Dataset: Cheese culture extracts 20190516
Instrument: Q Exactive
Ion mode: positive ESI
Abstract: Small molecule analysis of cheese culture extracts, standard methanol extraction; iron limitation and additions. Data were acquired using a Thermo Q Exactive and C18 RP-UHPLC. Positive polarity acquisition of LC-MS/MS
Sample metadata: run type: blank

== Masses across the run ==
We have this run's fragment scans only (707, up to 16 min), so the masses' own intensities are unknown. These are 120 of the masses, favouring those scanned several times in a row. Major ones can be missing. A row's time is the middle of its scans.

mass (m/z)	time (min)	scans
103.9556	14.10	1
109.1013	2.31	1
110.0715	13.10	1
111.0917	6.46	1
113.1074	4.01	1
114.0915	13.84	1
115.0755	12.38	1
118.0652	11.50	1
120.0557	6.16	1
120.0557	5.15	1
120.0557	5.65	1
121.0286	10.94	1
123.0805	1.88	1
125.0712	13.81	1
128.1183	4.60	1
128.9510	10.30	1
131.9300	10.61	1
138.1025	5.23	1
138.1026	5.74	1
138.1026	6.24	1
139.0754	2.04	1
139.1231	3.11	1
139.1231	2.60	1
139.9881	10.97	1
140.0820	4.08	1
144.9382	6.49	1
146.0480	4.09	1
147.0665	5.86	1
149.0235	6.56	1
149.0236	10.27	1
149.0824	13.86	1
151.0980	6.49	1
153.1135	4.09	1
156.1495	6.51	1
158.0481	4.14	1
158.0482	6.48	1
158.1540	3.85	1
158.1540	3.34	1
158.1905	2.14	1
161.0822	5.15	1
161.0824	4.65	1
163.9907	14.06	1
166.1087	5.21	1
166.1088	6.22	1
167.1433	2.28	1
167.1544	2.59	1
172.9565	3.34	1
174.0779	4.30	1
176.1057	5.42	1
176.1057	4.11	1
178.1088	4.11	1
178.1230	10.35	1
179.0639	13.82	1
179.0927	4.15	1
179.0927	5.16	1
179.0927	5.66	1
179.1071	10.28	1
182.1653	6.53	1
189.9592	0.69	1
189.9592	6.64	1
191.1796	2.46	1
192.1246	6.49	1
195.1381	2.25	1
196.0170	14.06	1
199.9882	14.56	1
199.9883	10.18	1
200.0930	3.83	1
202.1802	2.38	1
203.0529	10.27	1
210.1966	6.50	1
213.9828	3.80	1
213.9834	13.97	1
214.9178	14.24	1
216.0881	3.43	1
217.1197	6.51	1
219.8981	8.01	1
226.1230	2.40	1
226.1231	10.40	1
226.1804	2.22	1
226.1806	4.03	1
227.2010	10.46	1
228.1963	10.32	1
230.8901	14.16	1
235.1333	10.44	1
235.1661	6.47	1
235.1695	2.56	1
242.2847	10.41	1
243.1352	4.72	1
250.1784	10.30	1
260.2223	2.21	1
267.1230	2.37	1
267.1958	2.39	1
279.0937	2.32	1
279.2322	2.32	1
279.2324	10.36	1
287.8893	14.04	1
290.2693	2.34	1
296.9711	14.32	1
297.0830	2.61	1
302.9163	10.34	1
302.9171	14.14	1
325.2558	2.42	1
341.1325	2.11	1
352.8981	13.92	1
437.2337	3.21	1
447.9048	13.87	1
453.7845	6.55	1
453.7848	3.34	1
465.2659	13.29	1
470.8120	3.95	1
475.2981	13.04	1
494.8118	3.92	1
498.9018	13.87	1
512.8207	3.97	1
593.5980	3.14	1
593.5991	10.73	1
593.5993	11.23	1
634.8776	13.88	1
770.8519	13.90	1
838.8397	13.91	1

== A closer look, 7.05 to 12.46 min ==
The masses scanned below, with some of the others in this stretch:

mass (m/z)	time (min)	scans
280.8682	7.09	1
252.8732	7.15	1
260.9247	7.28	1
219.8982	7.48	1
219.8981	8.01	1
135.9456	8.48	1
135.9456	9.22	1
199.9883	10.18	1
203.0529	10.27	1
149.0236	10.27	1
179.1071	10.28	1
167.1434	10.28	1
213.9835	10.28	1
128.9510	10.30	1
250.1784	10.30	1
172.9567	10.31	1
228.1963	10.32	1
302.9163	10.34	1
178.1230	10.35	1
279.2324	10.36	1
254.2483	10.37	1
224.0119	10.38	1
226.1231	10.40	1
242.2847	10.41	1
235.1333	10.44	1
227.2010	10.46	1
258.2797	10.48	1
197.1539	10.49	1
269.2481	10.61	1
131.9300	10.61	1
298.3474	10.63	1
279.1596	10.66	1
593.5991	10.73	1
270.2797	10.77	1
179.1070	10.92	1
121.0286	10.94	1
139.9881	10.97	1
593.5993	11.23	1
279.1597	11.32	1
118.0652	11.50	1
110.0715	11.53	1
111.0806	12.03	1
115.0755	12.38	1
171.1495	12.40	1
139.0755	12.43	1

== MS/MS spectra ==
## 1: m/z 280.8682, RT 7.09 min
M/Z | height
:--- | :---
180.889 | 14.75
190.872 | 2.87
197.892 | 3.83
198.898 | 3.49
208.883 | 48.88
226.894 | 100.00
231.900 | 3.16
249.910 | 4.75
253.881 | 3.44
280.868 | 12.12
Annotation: Reads as inorganic or metal-containing ion. (p = 0.80)

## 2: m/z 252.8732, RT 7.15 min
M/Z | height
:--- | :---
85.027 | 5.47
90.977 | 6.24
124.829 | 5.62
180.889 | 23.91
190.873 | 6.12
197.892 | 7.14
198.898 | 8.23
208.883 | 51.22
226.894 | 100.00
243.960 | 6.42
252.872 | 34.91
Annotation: Reads as inorganic or metal-containing ion. (p = 0.80)

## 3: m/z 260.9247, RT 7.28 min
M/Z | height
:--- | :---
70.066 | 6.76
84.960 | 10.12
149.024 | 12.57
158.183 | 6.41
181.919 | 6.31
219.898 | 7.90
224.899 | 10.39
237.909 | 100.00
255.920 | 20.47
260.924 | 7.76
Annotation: Reads as inorganic or metal-containing ion. (p = 0.80)

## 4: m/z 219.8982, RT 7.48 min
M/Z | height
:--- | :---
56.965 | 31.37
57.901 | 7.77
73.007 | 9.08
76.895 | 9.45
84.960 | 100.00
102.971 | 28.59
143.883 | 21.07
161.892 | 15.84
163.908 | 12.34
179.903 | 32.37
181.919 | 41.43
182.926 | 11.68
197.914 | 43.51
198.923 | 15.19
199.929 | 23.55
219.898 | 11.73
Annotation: Reads as inorganic or metal-containing ion. (p = 0.80)

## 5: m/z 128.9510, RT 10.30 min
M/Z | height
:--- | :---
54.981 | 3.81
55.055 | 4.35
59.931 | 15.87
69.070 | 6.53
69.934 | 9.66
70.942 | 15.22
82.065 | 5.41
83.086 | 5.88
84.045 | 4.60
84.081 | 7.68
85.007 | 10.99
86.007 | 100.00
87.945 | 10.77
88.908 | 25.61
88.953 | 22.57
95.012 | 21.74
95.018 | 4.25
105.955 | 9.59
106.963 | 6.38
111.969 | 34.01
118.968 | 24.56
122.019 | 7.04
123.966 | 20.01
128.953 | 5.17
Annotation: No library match. No confident formula.

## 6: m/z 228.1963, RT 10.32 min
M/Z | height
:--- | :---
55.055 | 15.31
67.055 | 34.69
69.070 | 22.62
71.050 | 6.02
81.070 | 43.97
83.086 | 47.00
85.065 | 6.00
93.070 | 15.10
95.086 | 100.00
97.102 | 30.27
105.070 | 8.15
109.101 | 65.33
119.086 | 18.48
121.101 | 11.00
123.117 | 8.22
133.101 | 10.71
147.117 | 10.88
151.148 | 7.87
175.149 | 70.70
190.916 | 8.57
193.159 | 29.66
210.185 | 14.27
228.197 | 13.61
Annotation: Composition C13H26NO2+; not identified further. (p = 1.00).
Peak formulas, by exact mass: 55.055 C4H7+ (loss of C9H19NO2) | 67.055 C5H7+ (loss of C8H19NO2) | 69.070 C5H9+ (loss of C8H17NO2) | 71.050 C4H7O+ (loss of C9H19NO) | 81.070 C6H9+ (loss of C7H17NO2) | 83.086 C6H11+ (loss of C7H15NO2) | 85.065 C5H9O+ (loss of C8H17NO) | 93.070 C7H9+ | 95.086 C7H11+ (loss of C6H15NO2) | 97.102 C7H13+ (loss of C6H13NO2) | 105.070 C8H9+ | 109.101 C8H13+ (loss of C5H13NO2) | 119.086 C9H11+ | 121.101 C9H13+ | 123.117 C9H15+ (loss of C4H11NO2) | 133.101 C10H13+ | 147.117 C11H15+ | 151.148 C11H19+ (loss of C2H7NO2) | 175.149 C13H19+ (loss of 2 H2O + NH3) | 193.159 C13H21O+ (loss of H2O + NH3) | 210.185 C13H24NO+ (loss of H2O) | 228.197 C13H26NO2+ (precursor)

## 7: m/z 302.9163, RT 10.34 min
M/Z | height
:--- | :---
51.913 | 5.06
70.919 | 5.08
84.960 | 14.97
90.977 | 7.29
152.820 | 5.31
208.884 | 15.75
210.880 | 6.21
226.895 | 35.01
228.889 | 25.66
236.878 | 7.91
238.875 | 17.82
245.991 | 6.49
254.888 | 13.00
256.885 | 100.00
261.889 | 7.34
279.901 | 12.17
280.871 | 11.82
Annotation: Reads as inorganic or metal-containing ion. (p = 0.80)

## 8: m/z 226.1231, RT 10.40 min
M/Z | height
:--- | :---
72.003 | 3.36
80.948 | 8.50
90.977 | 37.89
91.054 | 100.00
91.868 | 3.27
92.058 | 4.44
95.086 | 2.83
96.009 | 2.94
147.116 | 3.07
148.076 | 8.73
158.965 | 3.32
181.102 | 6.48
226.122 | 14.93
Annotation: Composition C15H16NO+; not identified further. (p = 1.00).
Peak formulas, by exact mass: 91.054 C7H7+ (loss of C8H9NO) | 148.076 C9H10NO+ (loss of C6H6) | 181.102 C14H13+ (loss of CH3NO) | 226.122 C15H16NO+ (precursor)

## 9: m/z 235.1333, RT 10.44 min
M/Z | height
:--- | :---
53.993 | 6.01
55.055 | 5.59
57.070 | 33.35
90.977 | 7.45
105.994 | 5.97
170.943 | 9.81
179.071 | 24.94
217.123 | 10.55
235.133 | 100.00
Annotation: Composition C14H19O3+; not identified further. (p = 1.00).
Peak formulas, by exact mass: 55.055 C4H7+ (loss of C10H12O3) | 57.070 C4H9+ (loss of C10H10O3) | 179.071 C10H11O3+ (loss of C4H8) | 217.123 C14H17O2+ (loss of H2O) | 235.133 C14H19O3+ (precursor)

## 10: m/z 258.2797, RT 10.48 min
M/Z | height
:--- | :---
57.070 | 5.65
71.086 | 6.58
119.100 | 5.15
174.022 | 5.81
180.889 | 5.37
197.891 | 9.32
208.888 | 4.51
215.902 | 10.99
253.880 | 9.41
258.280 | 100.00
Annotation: Best ion formula, uncertain: C16H36NO+.

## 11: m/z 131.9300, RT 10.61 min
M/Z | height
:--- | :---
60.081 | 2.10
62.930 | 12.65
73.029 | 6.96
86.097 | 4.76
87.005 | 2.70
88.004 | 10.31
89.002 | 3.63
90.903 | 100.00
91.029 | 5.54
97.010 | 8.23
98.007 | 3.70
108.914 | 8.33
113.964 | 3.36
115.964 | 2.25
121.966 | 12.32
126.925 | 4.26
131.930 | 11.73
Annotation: Reads as inorganic or metal-containing ion. (p = 0.80)

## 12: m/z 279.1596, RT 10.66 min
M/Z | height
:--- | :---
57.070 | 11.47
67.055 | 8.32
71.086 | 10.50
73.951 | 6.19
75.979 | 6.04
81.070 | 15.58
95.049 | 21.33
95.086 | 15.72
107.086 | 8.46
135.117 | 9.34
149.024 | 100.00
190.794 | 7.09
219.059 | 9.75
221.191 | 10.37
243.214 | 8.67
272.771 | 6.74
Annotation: Ion C16H23O4+, likely [M+H]+ of C16H22O4; structure open. (p = 0.99).
Peak formulas, by exact mass: 57.070 C4H9+ | 67.055 C5H7+ | 71.086 C5H11+ | 81.070 C6H9+ (loss of C10H14O4) | 95.049 C6H7O+ (loss of C10H16O3) | 95.086 C7H11+ (loss of C9H12O4) | 107.086 C8H11+ (loss of C8H12O4) | 135.117 C10H15+ (loss of C6H8O4) | 149.024 C8H5O3+ (loss of C8H18O)

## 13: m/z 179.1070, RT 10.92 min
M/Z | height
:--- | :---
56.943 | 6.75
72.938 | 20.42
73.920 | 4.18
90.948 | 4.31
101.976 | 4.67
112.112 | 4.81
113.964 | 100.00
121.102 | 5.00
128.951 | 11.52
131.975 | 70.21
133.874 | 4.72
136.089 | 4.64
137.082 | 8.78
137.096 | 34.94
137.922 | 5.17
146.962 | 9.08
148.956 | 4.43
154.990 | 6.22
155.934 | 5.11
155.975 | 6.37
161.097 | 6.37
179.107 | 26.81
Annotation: Best ion formula, uncertain: C11H15O2+. Some main peaks are unassigned, so the spectrum may be mixed.

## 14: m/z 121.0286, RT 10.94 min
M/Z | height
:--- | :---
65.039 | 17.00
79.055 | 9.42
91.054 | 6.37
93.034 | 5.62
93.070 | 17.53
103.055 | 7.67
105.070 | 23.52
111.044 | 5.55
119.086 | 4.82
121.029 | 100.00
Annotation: Composition C7H5O2+; not identified further.

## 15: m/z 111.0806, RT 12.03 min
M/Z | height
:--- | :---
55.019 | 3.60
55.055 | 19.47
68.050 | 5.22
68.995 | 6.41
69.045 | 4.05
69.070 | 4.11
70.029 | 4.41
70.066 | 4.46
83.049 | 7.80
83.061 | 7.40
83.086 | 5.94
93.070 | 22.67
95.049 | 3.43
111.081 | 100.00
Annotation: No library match. No confident formula. Mass differences fit H2O to 93.070, CO to 83.086, C2H4 to 83.049, C2H2O to 69.070. Low-mass fragments fit 93.070 C7H9+, 83.086 C6H11+, 83.061 C4H7N2+, 70.066 C4H8N+, 69.070 C5H9+, 69.045 C3H5N2+, 68.050 C4H6N+, 55.055 C4H7+, 55.019 C3H3O+.

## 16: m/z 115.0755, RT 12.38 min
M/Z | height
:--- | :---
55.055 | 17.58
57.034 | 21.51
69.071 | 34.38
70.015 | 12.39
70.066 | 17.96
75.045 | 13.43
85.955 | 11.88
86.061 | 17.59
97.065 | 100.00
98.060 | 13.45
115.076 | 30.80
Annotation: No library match. No confident formula. Mass differences fit H2O to 97.065, CH2O2 to 69.071, C2H4O2 to 55.055. Low-mass fragments fit 86.061 C4H8NO+, 75.045 C3H7O2+, 70.066 C4H8N+, 69.071 C5H9+, 57.034 C3H5O+, 55.055 C4H7+.

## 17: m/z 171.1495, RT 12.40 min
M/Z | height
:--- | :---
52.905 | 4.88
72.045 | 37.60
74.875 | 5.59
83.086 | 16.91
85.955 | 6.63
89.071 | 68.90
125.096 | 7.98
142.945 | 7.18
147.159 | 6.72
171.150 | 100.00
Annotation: Ion C9H19N2O+, likely [M+H]+ of C9H18N2O; structure open. (p = 0.87).
Ranked candidates for C9H18N2O [M+H]+: 14% 3-Cyclohexyl-1,1-dimethylurea, CN(C)C(=O)NC1CCCCC1 | 86% other
Peak formulas, by exact mass: 72.045 C3H6NO+ (loss of C6H13N) | 83.086 C6H11+ (loss of C3H8N2O) | 89.071 C3H9N2O+ (loss of C6H10) | 125.096 C8H13O+ (loss of CH6N2) | 171.150 C9H19N2O+ (precursor)

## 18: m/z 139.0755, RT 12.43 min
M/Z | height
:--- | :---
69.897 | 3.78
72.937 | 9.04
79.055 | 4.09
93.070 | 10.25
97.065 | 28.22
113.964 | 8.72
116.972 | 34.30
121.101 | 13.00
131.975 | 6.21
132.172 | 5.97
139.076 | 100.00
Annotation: Composition C8H11O2+; not identified further.

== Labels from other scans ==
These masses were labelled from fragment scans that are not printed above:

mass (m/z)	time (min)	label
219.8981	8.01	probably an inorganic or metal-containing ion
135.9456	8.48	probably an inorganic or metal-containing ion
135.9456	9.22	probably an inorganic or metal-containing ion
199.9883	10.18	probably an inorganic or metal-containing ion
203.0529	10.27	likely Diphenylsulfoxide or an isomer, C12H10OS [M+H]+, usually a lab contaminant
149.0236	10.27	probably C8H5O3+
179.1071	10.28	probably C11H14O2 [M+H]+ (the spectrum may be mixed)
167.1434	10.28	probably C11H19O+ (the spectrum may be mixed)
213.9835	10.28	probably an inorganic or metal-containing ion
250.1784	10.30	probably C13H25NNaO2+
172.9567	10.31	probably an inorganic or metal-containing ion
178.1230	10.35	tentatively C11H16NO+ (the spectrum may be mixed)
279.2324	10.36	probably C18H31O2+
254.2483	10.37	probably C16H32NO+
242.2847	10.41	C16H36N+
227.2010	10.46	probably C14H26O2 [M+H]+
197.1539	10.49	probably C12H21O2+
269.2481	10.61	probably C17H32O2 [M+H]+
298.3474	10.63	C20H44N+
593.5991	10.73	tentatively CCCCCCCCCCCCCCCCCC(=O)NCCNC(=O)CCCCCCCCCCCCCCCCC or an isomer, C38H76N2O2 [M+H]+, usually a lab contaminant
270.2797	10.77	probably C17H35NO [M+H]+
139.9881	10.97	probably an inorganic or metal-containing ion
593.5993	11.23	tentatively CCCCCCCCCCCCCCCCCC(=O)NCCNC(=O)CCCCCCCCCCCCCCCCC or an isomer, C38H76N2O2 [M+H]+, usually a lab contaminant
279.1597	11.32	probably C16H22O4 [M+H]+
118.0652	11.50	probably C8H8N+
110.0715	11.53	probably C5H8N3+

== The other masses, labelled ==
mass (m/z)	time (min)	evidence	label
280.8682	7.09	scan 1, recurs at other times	probably an inorganic or metal-containing ion (perhaps background, or a peak's tail)
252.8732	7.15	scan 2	probably an inorganic or metal-containing ion
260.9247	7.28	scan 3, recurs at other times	probably an inorganic or metal-containing ion (perhaps background, or a peak's tail)
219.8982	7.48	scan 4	probably an inorganic or metal-containing ion
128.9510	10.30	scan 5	unknown
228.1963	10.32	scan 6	C13H26NO2+
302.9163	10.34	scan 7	probably an inorganic or metal-containing ion
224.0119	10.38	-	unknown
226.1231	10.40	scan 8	C15H16NO+
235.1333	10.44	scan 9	C14H19O3+
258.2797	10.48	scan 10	tentatively C16H36NO+
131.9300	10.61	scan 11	probably an inorganic or metal-containing ion
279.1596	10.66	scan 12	probably C16H22O4 [M+H]+
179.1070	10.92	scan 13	tentatively C11H15O2+ (the spectrum may be mixed)
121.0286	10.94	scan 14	probably C7H5O2+
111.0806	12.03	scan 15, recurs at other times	unknown (perhaps background, or a peak's tail)
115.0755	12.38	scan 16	unknown
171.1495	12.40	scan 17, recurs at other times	probably C9H18N2O [M+H]+ (perhaps background, or a peak's tail)
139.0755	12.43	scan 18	probably C8H11O2+